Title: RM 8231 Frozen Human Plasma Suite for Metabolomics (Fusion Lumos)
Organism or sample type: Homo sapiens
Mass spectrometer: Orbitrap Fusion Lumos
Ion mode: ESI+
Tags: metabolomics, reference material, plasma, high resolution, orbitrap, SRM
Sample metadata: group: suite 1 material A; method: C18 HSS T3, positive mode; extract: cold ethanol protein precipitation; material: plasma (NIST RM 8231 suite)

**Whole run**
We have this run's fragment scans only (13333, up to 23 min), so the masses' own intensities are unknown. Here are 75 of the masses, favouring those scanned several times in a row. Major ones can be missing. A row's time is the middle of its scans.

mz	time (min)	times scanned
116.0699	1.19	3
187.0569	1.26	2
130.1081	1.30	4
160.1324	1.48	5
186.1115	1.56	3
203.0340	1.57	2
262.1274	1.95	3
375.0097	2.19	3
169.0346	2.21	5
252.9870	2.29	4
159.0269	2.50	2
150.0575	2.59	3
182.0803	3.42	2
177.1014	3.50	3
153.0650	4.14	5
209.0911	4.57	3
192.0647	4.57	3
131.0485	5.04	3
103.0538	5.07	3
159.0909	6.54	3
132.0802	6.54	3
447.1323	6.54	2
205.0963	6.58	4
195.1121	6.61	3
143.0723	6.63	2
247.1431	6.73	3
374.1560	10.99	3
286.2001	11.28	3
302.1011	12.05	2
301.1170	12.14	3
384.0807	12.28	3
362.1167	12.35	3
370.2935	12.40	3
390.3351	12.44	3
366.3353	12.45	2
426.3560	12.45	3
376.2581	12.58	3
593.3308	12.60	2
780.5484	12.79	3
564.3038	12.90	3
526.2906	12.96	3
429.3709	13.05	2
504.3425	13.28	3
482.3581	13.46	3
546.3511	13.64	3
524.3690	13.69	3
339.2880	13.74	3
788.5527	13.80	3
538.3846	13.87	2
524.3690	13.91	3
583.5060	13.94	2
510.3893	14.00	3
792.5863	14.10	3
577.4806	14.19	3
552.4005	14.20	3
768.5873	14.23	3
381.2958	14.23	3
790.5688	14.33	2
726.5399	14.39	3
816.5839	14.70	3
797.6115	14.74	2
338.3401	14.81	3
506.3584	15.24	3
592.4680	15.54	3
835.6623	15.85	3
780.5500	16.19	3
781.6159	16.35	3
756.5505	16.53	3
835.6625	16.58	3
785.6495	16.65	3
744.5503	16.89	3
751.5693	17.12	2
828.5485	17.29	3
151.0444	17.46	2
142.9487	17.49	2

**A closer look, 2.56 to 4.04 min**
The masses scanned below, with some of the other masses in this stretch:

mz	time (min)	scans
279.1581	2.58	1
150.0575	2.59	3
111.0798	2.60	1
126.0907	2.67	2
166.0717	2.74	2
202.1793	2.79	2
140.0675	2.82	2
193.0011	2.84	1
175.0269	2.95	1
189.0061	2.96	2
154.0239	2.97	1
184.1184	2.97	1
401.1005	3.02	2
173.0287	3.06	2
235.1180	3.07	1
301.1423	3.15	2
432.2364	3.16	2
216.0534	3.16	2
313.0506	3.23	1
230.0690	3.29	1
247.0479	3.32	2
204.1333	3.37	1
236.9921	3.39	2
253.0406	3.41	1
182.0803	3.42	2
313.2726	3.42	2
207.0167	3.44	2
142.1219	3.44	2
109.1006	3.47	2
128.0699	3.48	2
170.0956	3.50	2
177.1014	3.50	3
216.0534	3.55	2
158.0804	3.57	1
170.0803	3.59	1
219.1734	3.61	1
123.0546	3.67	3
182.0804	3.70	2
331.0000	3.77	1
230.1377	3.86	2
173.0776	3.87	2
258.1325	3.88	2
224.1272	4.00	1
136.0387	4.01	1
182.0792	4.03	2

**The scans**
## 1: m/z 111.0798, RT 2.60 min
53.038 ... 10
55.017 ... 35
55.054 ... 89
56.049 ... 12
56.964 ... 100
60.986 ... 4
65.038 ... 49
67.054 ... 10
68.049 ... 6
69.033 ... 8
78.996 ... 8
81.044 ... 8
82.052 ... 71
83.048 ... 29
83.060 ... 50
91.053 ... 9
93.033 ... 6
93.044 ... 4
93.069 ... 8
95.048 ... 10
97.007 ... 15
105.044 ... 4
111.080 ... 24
Ion C7H11O+, likely [M+H]+ of C7H10O; structure open.

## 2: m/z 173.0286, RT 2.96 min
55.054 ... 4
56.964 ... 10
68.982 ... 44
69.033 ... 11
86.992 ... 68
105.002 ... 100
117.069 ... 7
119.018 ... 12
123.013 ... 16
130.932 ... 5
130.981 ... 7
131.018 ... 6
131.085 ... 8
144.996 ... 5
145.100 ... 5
Probably not a sample metabolite as such: magnesium adduct ion, MgC5H9O5+.

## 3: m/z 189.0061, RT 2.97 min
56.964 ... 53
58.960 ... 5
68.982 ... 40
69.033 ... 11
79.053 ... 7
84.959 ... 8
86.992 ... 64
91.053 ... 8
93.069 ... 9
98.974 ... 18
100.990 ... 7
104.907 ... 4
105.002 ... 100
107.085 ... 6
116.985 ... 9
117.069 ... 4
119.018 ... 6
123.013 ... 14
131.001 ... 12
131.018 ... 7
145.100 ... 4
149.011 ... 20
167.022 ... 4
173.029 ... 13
Probably not a sample metabolite as such: calcium adduct ion, CaC5H9O5+. A better scan would help confirm this.

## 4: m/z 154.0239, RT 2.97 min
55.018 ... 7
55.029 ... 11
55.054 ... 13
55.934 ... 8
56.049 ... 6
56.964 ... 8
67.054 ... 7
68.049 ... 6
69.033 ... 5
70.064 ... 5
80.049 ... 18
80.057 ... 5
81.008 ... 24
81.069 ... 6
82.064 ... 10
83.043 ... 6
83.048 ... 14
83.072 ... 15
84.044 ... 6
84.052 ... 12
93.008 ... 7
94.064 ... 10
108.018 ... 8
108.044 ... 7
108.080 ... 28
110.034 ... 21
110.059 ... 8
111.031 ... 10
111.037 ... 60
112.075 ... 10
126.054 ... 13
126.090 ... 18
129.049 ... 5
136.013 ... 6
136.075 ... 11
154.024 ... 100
Best ion formula, uncertain: C5H4N3O3+.

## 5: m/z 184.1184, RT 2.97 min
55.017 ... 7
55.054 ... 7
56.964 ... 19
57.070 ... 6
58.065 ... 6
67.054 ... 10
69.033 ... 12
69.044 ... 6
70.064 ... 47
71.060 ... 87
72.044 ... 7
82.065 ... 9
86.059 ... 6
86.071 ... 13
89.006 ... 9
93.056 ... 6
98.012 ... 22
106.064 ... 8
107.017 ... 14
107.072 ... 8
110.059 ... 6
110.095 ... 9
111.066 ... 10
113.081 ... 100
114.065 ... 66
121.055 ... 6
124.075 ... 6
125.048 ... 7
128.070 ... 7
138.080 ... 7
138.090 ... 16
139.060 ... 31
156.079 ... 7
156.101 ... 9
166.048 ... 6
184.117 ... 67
Best ion formula, uncertain: C7H14N5O+. This spectrum alone may not be enough to confirm it.
Fragment ions: 55.017 C3H3O+; 55.054 C4H7+; 57.070 C4H9+; 58.065 C3H8N+; 69.033 C4H5O+; 69.044 C3H5N2+; 70.064 C4H8N+; 71.060 C3H7N2+; 72.044 C3H6NO+; 82.065 C5H8N+; 86.059 C4H8NO+ (C3H6N4 lost); 86.071 C3H8N3+ (C4H6N2O lost); 111.066 C4H7N4+ (C3H7NO lost); 113.081 C4H9N4+ (C3H5NO lost); 114.065 C4H8N3O+ (C3H6N2 lost); 139.060 C5H7N4O+ (C2H7N lost); 184.117 C7H14N5O+ precursor

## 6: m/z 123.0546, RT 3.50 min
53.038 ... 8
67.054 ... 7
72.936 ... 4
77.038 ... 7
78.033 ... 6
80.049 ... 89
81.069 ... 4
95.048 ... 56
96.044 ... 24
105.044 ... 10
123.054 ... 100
C6H6N2O, [M+H]+: Nicotinamide or an isomer (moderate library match). c1(C(N)=O)cccnc1 Could also be Isonicotinamide (NC(=O)c1ccncc1).
Fragment ions: 53.038 C4H5+ (C2H2N2O lost); 78.033 C5H4N+ (CH3NO lost); 80.049 C5H6N+ (HNCO lost); 96.044 C5H6NO+ (HCN lost); 105.044 C6H5N2+ (H2O lost); 123.054 C6H7N2O+ precursor

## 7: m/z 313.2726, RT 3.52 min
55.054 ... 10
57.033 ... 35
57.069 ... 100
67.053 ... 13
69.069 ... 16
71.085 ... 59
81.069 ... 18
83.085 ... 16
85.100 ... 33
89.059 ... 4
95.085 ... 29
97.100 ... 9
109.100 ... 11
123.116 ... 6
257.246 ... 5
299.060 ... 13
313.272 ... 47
The ion is C19H37O3+. Likely class: Glycerolipids.
Fragment ions: 55.054 C4H7+; 57.033 C3H5O+; 57.069 C4H9+; 67.053 C5H7+; 69.069 C5H9+; 71.085 C5H11+; 81.069 C6H9+; 83.085 C6H11+; 85.100 C6H13+; 95.085 C7H11+; 97.100 C7H13+; 109.100 C8H13+; 123.116 C9H15+; 257.246 C16H33O2+ (C3H4O lost); 313.272 C19H37O3+ precursor

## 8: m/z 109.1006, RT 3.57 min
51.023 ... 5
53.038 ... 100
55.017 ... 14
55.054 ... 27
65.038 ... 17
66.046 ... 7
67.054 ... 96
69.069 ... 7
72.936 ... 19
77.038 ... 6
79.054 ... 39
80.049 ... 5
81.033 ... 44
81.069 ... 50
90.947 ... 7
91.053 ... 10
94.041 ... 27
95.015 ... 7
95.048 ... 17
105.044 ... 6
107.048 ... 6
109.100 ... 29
The ion is C8H13+.
Fragment ions: 51.023 C4H3+ (C4H10 lost); 53.038 C4H5+ (C4H8 lost); 55.054 C4H7+ (C4H6 lost); 65.038 C5H5+ (C3H8 lost); 67.054 C5H7+ (C3H6 lost); 69.069 C5H9+ (C3H4 lost); 79.054 C6H7+ (C2H6 lost); 81.069 C6H9+ (C2H4 lost); 109.100 C8H13+ precursor

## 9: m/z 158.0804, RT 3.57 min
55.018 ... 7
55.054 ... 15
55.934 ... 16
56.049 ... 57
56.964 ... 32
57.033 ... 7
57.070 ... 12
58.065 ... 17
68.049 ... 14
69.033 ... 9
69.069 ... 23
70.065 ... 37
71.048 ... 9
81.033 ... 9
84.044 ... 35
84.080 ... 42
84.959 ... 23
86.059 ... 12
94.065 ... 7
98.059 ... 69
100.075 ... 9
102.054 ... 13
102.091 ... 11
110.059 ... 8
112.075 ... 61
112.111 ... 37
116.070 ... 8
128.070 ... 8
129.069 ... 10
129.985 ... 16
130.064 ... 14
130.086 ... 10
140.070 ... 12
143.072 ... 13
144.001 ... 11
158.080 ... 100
Ion C7H12NO3+, likely [M+H]+ of C7H11NO3; structure open.
Fragment ions: 55.018 C3H3O+; 55.054 C4H7+; 56.049 C3H6N+; 57.033 C3H5O+; 57.070 C4H9+; 58.065 C3H8N+; 68.049 C4H6N+ (C3H6O3 lost); 69.033 C4H5O+ (C3H7NO2 lost); 69.069 C5H9+ (C2H3NO3 lost); 70.065 C4H8N+ (C3H4O3 lost); 71.048 C4H7O+ (C3H5NO2 lost); 81.033 C5H5O+ (C2H7NO2 lost); 84.044 C4H6NO+ (C3H6O2 lost); 84.080 C5H10N+ (C2H2O3 lost); 86.059 C4H8NO+ (C3H4O2 lost); 94.065 C6H8N+ (CH2O2 + H2O lost); 98.059 C5H8NO+ (C2H4O2 lost); 100.075 C5H10NO+ (C2H2O2 lost); 102.054 C4H8NO2+ (C3H4O lost); 102.091 C5H12NO+ (C2O2 lost); 110.059 C6H8NO+ (CH4O2 lost); 112.075 C6H10NO+ (CH2O2 lost); 116.070 C5H10NO2+ (C2H2O lost); 128.070 C6H10NO2+ (CH2O lost); 130.086 C6H12NO2+ (CO lost); 140.070 C7H10NO2+ (H2O lost); 158.080 C7H12NO3+ precursor

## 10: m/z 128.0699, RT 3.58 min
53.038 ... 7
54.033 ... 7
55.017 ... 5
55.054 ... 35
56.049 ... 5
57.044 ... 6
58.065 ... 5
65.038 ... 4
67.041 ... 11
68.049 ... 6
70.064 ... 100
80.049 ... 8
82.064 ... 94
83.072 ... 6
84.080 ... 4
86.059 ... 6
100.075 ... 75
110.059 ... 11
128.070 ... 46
The ion is C6H10NO2+.
Fragment ions: 53.038 C4H5+ (C2H5NO2 lost); 54.033 C3H4N+ (C3H6O2 lost); 55.017 C3H3O+ (C3H7NO lost); 55.054 C4H7+ (C2H3NO2 lost); 56.049 C3H6N+ (C3H4O2 lost); 58.065 C3H8N+ (C3H2O2 lost); 65.038 C5H5+ (CH5NO2 lost); 68.049 C4H6N+ (C2H4O2 lost); 70.064 C4H8N+ (C2H2O2 lost); 80.049 C5H6N+ (CH4O2 lost); 82.064 C5H8N+ (CH2O2 lost); 84.080 C5H10N+ (CO2 lost); 86.059 C4H8NO+ (C2H2O lost); 100.075 C5H10NO+ (CO lost); 110.059 C6H8NO+ (H2O lost); 128.070 C6H10NO2+ precursor

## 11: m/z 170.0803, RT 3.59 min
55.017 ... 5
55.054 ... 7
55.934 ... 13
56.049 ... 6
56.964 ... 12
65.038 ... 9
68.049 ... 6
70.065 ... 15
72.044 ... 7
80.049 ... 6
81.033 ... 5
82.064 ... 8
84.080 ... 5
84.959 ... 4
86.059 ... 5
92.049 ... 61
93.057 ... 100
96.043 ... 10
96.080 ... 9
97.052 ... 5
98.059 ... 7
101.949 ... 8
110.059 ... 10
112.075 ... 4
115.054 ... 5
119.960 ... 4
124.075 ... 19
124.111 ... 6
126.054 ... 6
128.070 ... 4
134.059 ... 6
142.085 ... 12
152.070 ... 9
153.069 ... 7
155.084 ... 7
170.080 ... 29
Ion C8H12NO3+, likely [M+H]+ of C8H11NO3; structure open.
Possible structures for C8H11NO3 [M+H]+ (probability): pyridoxine, Cc1ncc(CO)c(CO)c1O (0.12); 2-hydroxy-1-[1-(2-hydroxyethyl)pyrrol-2-yl]ethanone, O=C(CO)c1cccn1CCO (0.06); 7-(hydroxymethyl)-2,3-dihydro-1H-pyrrolizine-1,2-diol, OCc1ccn2c1C(O)C(O)C2 (0.04); not listed (0.78)
Fragment ions: 55.017 C3H3O+; 55.054 C4H7+; 56.049 C3H6N+; 65.038 C5H5+; 68.049 C4H6N+; 70.065 C4H8N+; 72.044 C3H6NO+ (C5H6O2 lost); 80.049 C5H6N+ (C3H6O3 lost); 81.033 C5H5O+ (C3H7NO2 lost); 82.064 C5H8N+ (C3H4O3 lost); 84.080 C5H10N+ (C3H2O3 lost); 86.059 C4H8NO+ (C4H4O2 lost); 92.049 C6H6N+ (C2H6O3 lost); 93.057 C6H7N+•; 96.043 C5H6NO+ (C3H6O2 lost); 96.080 C6H10N+ (C2H2O3 lost); 98.059 C5H8NO+ (C3H4O2 lost); 110.059 C6H8NO+ (C2H4O2 lost); 112.075 C6H10NO+ (C2H2O2 lost); 124.075 C7H10NO+ (CH2O2 lost); 126.054 C6H8NO2+ (C2H4O lost); 128.070 C6H10NO2+ (C2H2O lost); 134.059 C8H8NO+ (2 H2O lost); 142.085 C7H12NO2+ (CO lost); 152.070 C8H10NO2+ (H2O lost); 170.080 C8H12NO3+ precursor

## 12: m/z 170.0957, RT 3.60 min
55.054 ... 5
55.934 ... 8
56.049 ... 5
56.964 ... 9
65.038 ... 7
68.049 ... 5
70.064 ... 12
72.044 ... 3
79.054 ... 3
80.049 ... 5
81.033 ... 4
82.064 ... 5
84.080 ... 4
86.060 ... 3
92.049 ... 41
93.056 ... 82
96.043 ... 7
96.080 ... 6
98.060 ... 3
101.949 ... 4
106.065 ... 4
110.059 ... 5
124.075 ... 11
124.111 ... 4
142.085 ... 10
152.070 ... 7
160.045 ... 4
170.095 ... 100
The ion is C12H12N+.
Fragment ions: 55.054 C4H7+; 56.049 C3H6N+; 65.038 C5H5+; 68.049 C4H6N+; 70.064 C4H8N+; 79.054 C6H7+ (C6H5N lost); 80.049 C5H6N+ (C7H6 lost); 82.064 C5H8N+ (C7H4 lost); 92.049 C6H6N+ (C6H6 lost); 93.056 C6H7N+•; 106.065 C7H8N+ (C5H4 lost); 170.095 C12H12N+ precursor

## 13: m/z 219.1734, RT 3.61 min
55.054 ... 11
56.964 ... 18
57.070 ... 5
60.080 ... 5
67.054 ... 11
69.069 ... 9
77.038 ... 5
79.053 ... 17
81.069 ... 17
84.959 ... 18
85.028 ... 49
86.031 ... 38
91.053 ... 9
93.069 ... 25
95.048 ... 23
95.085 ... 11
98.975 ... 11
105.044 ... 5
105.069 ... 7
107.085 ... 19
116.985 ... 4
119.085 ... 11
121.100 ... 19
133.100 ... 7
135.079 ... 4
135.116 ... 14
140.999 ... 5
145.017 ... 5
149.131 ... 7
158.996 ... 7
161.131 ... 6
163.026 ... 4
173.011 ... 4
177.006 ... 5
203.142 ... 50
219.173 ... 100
The ion is C15H23O+.
Fragment ions: 55.054 C4H7+; 57.070 C4H9+; 67.054 C5H7+; 69.069 C5H9+; 77.038 C6H5+; 79.053 C6H7+; 81.069 C6H9+; 91.053 C7H7+; 93.069 C7H9+; 95.048 C6H7O+; 95.085 C7H11+; 105.069 C8H9+; 107.085 C8H11+; 119.085 C9H11+; 121.100 C9H13+ (C6H10O lost); 133.100 C10H13+ (C5H10O lost); 135.079 C9H11O+ (C6H12 lost); 135.116 C10H15+ (C5H8O lost); 149.131 C11H17+ (C4H6O lost); 161.131 C12H17+ (C3H6O lost); 203.142 C14H19O+ (CH4 lost); 219.173 C15H23O+ precursor

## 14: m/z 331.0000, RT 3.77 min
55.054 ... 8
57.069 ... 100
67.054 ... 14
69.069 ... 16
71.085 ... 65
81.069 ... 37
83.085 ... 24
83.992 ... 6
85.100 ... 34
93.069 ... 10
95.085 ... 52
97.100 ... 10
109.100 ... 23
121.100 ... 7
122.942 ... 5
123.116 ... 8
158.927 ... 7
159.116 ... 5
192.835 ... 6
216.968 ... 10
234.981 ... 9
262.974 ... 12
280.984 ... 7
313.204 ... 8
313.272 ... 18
Fragments with one fitting formula: 123.116 C9H15+, 121.100 C9H13+, 109.100 C8H13+, 97.100 C7H13+, 95.085 C7H11+, 93.069 C7H9+, 85.100 C6H13+, 83.085 C6H11+, 81.069 C6H9+, 71.085 C5H11+, 69.069 C5H9+, 67.054 C5H7+, 57.069 C4H9+, 55.054 C4H7+.

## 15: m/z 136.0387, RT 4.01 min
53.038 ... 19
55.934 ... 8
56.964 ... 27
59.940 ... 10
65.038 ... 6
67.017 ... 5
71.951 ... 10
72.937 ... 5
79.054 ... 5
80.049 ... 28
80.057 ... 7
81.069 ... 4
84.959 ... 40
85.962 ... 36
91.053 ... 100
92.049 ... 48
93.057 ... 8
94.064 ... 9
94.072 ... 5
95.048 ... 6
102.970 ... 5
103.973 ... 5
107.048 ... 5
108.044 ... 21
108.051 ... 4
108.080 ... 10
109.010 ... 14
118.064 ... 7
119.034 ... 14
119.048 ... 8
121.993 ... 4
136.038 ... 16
The ion is C7H6NO2+.

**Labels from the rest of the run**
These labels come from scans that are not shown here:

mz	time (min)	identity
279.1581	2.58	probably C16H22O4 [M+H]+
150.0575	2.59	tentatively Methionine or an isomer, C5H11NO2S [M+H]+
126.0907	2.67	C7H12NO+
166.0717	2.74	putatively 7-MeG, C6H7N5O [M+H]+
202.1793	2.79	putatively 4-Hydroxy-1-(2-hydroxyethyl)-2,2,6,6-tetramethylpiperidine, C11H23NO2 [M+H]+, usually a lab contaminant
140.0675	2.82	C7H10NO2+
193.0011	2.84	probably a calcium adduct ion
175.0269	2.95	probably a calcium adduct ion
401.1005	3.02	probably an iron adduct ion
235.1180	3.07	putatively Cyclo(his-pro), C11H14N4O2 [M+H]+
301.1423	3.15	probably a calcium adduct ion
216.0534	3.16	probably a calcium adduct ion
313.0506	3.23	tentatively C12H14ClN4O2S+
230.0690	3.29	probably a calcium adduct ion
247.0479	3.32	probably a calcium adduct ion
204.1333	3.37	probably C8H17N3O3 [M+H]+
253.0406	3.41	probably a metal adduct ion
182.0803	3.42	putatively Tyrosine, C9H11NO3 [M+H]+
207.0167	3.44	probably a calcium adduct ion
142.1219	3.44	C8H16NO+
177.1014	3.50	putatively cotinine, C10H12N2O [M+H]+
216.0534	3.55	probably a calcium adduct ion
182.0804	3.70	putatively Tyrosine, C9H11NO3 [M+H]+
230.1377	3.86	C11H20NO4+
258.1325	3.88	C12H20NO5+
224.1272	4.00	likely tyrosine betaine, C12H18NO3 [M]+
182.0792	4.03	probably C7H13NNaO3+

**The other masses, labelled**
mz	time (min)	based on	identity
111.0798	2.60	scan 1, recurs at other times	probably C7H10O [M+H]+ (perhaps background, or a peak's tail)
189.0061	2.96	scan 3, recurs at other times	probably a calcium adduct ion (perhaps background, or a peak's tail)
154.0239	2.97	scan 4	tentatively C5H4N3O3+
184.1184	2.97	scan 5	tentatively C7H14N5O+
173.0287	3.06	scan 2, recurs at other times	probably a magnesium adduct ion (perhaps background, or a peak's tail)
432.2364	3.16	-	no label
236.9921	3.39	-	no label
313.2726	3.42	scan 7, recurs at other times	C19H37O3+ (perhaps background, or a peak's tail)
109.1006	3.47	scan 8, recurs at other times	C8H13+ (perhaps background, or a peak's tail)
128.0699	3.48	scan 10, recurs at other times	C6H10NO2+ (perhaps background, or a peak's tail)
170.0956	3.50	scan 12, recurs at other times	C12H12N+ (perhaps background, or a peak's tail)
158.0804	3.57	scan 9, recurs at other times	probably C7H11NO3 [M+H]+ (perhaps background, or a peak's tail)
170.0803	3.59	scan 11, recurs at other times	probably C8H11NO3 [M+H]+ (perhaps background, or a peak's tail)
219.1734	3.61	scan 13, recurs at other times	C15H23O+ (perhaps background, or a peak's tail)
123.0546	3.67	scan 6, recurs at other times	tentatively Nicotinamide or an isomer, C6H6N2O [M+H]+ (perhaps background, or a peak's tail)
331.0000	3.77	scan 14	no label
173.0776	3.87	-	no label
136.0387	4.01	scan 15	probably C7H6NO2+